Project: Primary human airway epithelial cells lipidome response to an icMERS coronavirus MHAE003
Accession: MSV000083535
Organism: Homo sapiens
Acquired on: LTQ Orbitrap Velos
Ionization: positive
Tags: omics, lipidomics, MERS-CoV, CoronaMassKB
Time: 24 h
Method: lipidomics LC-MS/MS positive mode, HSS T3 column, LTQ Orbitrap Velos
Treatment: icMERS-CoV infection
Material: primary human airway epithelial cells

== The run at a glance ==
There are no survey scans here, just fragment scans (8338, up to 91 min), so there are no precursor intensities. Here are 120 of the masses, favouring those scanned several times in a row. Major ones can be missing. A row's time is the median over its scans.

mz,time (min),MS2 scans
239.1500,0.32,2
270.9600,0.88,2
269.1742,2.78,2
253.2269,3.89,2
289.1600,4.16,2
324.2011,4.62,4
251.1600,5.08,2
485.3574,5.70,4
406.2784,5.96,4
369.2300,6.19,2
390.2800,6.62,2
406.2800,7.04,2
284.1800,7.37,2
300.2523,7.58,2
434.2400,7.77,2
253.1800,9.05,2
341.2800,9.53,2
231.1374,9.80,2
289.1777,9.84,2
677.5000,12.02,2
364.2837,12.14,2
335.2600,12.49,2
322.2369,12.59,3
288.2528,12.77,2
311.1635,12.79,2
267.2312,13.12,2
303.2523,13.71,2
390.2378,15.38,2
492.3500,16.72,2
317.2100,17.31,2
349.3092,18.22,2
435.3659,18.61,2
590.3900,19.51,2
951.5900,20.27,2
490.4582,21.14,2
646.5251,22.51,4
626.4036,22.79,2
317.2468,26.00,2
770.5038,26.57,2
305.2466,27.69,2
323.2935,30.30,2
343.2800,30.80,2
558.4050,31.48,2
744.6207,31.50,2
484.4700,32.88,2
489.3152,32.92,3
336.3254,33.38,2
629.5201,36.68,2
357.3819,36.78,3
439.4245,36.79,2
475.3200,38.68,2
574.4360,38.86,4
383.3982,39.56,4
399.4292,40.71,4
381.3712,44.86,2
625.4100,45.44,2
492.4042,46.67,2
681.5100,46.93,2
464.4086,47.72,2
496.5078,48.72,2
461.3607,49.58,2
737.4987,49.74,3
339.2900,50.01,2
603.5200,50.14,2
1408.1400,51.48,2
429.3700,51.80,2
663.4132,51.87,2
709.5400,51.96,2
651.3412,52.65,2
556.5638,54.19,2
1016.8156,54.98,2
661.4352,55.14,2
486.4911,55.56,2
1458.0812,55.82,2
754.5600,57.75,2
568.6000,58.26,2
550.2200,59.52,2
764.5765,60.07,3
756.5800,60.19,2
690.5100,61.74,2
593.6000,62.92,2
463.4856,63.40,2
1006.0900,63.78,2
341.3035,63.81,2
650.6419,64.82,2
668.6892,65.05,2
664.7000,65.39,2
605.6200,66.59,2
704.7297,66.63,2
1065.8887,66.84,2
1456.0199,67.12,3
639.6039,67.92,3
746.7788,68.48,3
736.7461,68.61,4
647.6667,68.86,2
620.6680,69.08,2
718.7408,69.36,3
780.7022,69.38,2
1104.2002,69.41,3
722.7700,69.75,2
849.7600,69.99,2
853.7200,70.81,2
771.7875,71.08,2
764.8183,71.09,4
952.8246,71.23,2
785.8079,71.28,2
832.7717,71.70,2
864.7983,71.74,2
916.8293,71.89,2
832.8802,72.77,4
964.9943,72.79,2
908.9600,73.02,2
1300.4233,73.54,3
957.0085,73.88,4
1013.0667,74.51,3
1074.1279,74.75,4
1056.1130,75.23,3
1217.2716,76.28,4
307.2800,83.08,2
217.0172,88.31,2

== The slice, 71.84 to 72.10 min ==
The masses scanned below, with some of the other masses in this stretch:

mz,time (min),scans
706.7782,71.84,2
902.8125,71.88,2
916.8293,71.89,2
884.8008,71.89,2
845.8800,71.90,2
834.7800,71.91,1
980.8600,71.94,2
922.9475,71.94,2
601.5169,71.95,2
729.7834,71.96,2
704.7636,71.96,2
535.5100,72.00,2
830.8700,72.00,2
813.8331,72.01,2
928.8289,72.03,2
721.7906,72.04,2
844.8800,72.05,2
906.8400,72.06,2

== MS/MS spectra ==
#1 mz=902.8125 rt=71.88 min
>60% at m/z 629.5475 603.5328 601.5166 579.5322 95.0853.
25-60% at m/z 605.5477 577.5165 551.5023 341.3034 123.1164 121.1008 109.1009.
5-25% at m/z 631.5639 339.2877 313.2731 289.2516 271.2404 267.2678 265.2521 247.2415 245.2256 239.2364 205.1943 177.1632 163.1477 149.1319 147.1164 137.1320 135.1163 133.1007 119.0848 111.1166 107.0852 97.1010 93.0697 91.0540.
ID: Level 3: TG 54:3 | C57H104O6 | [M+NH4]+.
Peak assignments: 631.5639 C41H75O4+ | 629.5475 C41H73O4+ | 605.5477 C39H73O4+ | 603.5328 C39H71O4+ | 601.5166 C39H69O4+ | 579.5322 C37H71O4+ | 577.5165 C37H69O4+ | 551.5023 C35H67O4+ | 341.3034 C21H41O3+ | 339.2877 C21H39O3+ | 313.2731 C19H37O3+ | 289.2516 C20H33O+ | 271.2404 C20H31+ | 267.2678 C18H35O+ | 265.2521 C18H33O+ | 247.2415 C18H31+ | 245.2256 C18H29+ | 239.2364 C16H31O+ | 205.1943 C15H25+ | 177.1632 C13H21+ | 163.1477 C12H19+ | 149.1319 C11H17+ | 147.1164 C11H15+ | 137.1320 C10H17+ | 135.1163 C10H15+ | 133.1007 C10H13+ | 123.1164 C9H15+ | 121.1008 C9H13+ | 119.0848 C9H11+ | 111.1166 C8H15+ | 109.1009 C8H13+ | 107.0852 C8H11+ | 97.1010 C7H13+ | 95.0853 C7H11+ | 93.0697 C7H9+ | 91.0540 C7H7+

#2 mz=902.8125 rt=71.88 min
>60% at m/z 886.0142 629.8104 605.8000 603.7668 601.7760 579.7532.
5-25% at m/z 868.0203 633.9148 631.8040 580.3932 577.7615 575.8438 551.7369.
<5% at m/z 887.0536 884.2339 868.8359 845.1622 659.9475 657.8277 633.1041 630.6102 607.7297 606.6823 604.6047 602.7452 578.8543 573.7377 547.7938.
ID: Best ion formula, uncertain: C57H108NO6+.

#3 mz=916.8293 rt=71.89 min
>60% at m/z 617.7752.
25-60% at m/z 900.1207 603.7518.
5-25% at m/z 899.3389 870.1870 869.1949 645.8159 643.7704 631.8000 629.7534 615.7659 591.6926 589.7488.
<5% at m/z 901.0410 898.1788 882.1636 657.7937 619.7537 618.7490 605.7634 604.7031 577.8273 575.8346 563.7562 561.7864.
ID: Best ion formula, uncertain: C58H110NO6+.

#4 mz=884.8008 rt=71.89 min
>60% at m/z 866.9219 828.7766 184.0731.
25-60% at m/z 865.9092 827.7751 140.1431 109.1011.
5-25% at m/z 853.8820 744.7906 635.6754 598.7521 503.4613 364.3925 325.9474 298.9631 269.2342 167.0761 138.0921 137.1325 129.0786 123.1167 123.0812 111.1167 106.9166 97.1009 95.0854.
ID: Fragments with one fitting formula: 140.1431 C9H18N+, 138.0921 C8H12NO+, 137.1325 C10H17+, 123.1167 C9H15+, 123.0812 C8H11O+, 111.1167 C8H15+, 109.1011 C8H13+, 97.1009 C7H13+, 95.0854 C7H11+.

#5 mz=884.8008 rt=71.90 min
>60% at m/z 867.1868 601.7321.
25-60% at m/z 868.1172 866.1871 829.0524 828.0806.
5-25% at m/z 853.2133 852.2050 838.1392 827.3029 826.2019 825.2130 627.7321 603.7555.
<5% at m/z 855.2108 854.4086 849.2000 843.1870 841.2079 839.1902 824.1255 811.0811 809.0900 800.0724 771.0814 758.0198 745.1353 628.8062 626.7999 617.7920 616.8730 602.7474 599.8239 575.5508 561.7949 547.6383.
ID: Best ion formula, uncertain: C57H106NO5+. This scan alone may not settle the call.

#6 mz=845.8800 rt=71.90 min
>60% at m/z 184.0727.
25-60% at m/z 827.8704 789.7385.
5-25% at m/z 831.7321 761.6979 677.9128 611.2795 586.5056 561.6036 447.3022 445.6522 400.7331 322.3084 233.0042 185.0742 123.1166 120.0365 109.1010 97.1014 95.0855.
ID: Losses from the precursor: H2O to 827.8704. Fragments with one fitting formula: 123.1166 C9H15+, 109.1010 C8H13+, 97.1014 C7H13+, 95.0855 C7H11+.

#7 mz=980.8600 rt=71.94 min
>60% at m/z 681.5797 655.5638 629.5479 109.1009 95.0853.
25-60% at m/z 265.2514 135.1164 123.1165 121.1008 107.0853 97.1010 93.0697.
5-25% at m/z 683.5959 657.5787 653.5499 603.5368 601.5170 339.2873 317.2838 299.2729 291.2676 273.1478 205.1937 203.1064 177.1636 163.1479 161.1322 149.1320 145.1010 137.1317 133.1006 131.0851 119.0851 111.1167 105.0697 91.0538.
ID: [M+NH4]+ of TG 60:6, C63H110O6 (rule-based lipid annotation).
Peak assignments: 683.5959 C45H79O4+ | 681.5797 C45H77O4+ | 657.5787 C43H77O4+ | 655.5638 C43H75O4+ | 653.5499 C43H73O4+ | 629.5479 C41H73O4+ | 601.5170 C39H69O4+ | 339.2873 C21H39O3+ | 317.2838 C22H37O+ | 299.2729 C22H35+ | 291.2676 C20H35O+ | 273.1478 C17H21O3+ | 265.2514 C18H33O+ | 205.1937 C15H25+ | 203.1064 C13H15O2+ | 177.1636 C13H21+ | 163.1479 C12H19+ | 161.1322 C12H17+ | 149.1320 C11H17+ | 145.1010 C11H13+ | 137.1317 C10H17+ | 135.1164 C10H15+ | 133.1006 C10H13+ | 131.0851 C10H11+ | 123.1165 C9H15+ | 121.1008 C9H13+ | 119.0851 C9H11+ | 111.1167 C8H15+ | 109.1009 C8H13+ | 107.0853 C8H11+ | 105.0697 C8H9+ | 97.1010 C7H13+ | 95.0853 C7H11+ | 93.0697 C7H9+ | 91.0538 C7H7+

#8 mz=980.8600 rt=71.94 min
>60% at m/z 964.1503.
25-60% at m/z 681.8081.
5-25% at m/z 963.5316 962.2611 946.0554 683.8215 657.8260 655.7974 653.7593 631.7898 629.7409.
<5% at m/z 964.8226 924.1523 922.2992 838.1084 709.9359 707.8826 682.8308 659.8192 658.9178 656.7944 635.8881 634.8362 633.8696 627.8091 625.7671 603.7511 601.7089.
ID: Best ion formula, uncertain: C63H114NO6+. Some main peaks are unassigned, so the spectrum may be mixed.

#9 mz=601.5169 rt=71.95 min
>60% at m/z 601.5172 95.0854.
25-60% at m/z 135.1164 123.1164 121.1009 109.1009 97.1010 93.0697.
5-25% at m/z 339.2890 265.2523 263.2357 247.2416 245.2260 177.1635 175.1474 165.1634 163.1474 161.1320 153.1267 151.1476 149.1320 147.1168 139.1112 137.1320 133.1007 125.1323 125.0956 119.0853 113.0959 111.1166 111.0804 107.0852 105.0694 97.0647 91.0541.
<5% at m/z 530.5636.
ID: C39H69O4+; most likely C39H70O5 as [M+H-H2O]+. No structure assigned.
Peak assignments: 601.5172 C39H69O4+ (precursor) | 339.2890 C21H39O3+ | 265.2523 C18H33O+ | 263.2357 C18H31O+ | 247.2416 C18H31+ | 245.2260 C18H29+ | 177.1635 C13H21+ | 175.1474 C13H19+ | 165.1634 C12H21+ | 163.1474 C12H19+ | 161.1320 C12H17+ | 153.1267 C10H17O+ | 151.1476 C11H19+ | 149.1320 C11H17+ | 147.1168 C11H15+ | 139.1112 C9H15O+ | 137.1320 C10H17+ | 135.1164 C10H15+ | 133.1007 C10H13+ | 125.1323 C9H17+ | 125.0956 C8H13O+ | 123.1164 C9H15+ | 121.1009 C9H13+ | 119.0853 C9H11+ | 113.0959 C7H13O+ | 111.1166 C8H15+ | 111.0804 C7H11O+ | 109.1009 C8H13+ | 107.0852 C8H11+ | 105.0694 C8H9+ | 97.1010 C7H13+ | 97.0647 C6H9O+ | 95.0854 C7H11+ | 93.0697 C7H9+ | 91.0541 C7H7+

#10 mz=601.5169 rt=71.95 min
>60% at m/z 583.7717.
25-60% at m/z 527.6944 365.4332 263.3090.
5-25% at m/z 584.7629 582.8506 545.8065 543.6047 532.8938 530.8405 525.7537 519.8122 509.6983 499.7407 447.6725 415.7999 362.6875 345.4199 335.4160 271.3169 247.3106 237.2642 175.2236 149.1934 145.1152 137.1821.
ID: Best ion formula, uncertain: C39H69O4+. This scan alone may not settle the call.

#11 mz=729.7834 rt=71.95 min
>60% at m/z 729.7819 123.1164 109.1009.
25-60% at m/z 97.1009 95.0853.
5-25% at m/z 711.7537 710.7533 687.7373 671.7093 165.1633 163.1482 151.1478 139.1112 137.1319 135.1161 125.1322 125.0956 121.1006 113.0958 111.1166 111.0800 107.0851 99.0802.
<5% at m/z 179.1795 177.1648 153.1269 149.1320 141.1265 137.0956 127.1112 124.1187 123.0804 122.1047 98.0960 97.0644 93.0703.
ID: Tentative formulas, best first: C51H101O+, score 0.73. The first would be C51H100O as [M+H]+. If C51H101O+: fragments: 687.7373 C48H95O+, 671.7093 C47H91O+, 179.1795 C13H23+, 165.1633 C12H21+, 163.1482 C12H19+, 153.1269 C10H17O+, 151.1478 C11H19+, 149.1320 C11H17+, 141.1265 C9H17O+, 139.1112 C9H15O+, 137.1319 C10H17+, 135.1161 C10H15+, 127.1112 C8H15O+, 125.1322 C9H17+, 125.0956 C8H13O+, 123.1164 C9H15+, 121.1006 C9H13+, 113.0958 C7H13O+, 111.1166 C8H15+, 111.0800 C7H11O+, 109.1009 C8H13+, 107.0851 C8H11+, 99.0802 C6H11O+, 97.1009 C7H13+, 97.0644 C6H9O+, 95.0853 C7H11+, 93.0703 C7H9+. Losses from the precursor: C3H6 to 687.7373.

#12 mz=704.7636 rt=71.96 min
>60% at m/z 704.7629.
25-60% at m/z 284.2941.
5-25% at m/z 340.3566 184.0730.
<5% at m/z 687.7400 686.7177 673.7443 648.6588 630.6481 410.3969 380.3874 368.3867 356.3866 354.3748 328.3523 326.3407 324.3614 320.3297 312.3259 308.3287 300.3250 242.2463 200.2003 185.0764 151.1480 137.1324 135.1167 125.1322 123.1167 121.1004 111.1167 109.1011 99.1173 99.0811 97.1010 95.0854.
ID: Fragments with one fitting formula: 151.1480 C11H19+, 137.1324 C10H17+, 123.1167 C9H15+, 111.1167 C8H15+, 109.1011 C8H13+, 97.1010 C7H13+, 95.0854 C7H11+.

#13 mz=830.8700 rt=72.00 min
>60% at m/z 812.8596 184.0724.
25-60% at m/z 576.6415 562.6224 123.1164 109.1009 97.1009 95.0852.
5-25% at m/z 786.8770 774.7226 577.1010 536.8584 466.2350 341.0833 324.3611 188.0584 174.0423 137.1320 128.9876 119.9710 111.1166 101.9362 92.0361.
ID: Losses from the precursor: H2O to 812.8596. Fragments with one fitting formula: 137.1320 C10H17+, 123.1164 C9H15+, 111.1166 C8H15+, 109.1009 C8H13+, 97.1009 C7H13+, 95.0852 C7H11+.

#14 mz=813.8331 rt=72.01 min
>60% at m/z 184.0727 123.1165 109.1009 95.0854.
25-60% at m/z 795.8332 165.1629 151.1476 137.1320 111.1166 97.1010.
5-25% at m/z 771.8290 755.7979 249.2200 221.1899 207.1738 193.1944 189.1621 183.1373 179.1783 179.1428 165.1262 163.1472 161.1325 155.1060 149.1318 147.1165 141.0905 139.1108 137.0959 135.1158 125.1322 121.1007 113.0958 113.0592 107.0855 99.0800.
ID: Fragments with one fitting formula: 165.1629 C12H21+, 163.1472 C12H19+, 161.1325 C12H17+, 151.1476 C11H19+, 149.1318 C11H17+, 147.1165 C11H15+, 137.1320 C10H17+, 125.1322 C9H17+, 123.1165 C9H15+, 121.1007 C9H13+, 111.1166 C8H15+, 109.1009 C8H13+, 107.0855 C8H11+, 97.1010 C7H13+, 95.0854 C7H11+.

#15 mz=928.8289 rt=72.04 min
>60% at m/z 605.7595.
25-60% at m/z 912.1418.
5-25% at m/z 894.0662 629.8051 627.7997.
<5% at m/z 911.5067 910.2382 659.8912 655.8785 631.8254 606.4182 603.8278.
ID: Best ion formula, uncertain: C59H110NO6+.

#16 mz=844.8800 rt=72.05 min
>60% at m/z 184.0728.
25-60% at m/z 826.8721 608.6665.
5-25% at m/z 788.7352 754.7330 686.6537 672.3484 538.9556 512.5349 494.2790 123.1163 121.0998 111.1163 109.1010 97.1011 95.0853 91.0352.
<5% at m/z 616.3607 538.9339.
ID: Losses from the precursor: H2O to 826.8721. Fragments with one fitting formula: 123.1163 C9H15+, 111.1163 C8H15+, 109.1010 C8H13+, 97.1011 C7H13+, 95.0853 C7H11+.

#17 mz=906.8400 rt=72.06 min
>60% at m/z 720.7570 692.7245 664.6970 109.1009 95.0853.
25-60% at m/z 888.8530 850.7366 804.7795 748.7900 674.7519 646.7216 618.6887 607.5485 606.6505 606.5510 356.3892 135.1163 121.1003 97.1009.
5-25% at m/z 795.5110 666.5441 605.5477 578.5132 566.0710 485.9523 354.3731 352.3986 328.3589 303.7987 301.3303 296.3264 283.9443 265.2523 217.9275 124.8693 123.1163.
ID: Best ion formula, uncertain: C57H112NO6+. Likely class: Glycerolipids.
Peak assignments: 804.7795 C52H102NO4+ | 748.7900 C50H102NO2+ | 720.7570 C48H98NO2+ | 692.7245 C46H94NO2+ | 674.7519 C47H96N+ | 664.6970 C44H90NO2+ | 646.7216 C45H92N+ | 618.6887 C43H88N+ | 606.6505 C41H84NO+ | 605.5477 C39H73O4+ | 578.5132 C36H68NO4+ | 356.3892 C23H50NO+ | 354.3731 C23H48NO+ | 328.3589 C21H46NO+ | 265.2523 C18H33O+ | 135.1163 C10H15+ | 123.1163 C9H15+ | 121.1003 C9H13+ | 109.1009 C8H13+ | 97.1009 C7H13+ | 95.0853 C7H11+

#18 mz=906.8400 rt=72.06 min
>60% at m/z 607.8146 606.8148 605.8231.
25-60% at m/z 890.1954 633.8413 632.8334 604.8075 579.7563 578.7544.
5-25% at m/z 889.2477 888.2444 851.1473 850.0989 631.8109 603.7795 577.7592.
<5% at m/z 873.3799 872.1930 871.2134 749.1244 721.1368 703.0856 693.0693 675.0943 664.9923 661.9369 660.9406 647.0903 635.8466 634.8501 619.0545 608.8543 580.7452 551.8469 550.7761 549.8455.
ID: Best ion formula, uncertain: C57H112NO6+. This scan alone may not settle the call.

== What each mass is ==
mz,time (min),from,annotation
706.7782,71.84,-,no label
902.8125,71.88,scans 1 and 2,"TG 54:3, C57H104O6 [M+NH4]+"
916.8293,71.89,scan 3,tentatively C58H110NO6+
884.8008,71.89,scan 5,tentatively C57H106NO5+
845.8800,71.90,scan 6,no label
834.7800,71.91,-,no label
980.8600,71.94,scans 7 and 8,"TG 60:6, C63H110O6 [M+NH4]+"
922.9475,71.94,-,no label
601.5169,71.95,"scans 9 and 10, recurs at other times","probably C39H70O5 [M+H-H2O]+ (perhaps background, or a peak's tail)"
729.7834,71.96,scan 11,no label
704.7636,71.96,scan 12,no label
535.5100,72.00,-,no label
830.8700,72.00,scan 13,no label
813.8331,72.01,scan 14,no label
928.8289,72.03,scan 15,tentatively C59H110NO6+
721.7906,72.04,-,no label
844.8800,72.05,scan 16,no label
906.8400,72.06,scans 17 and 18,tentatively C57H112NO6+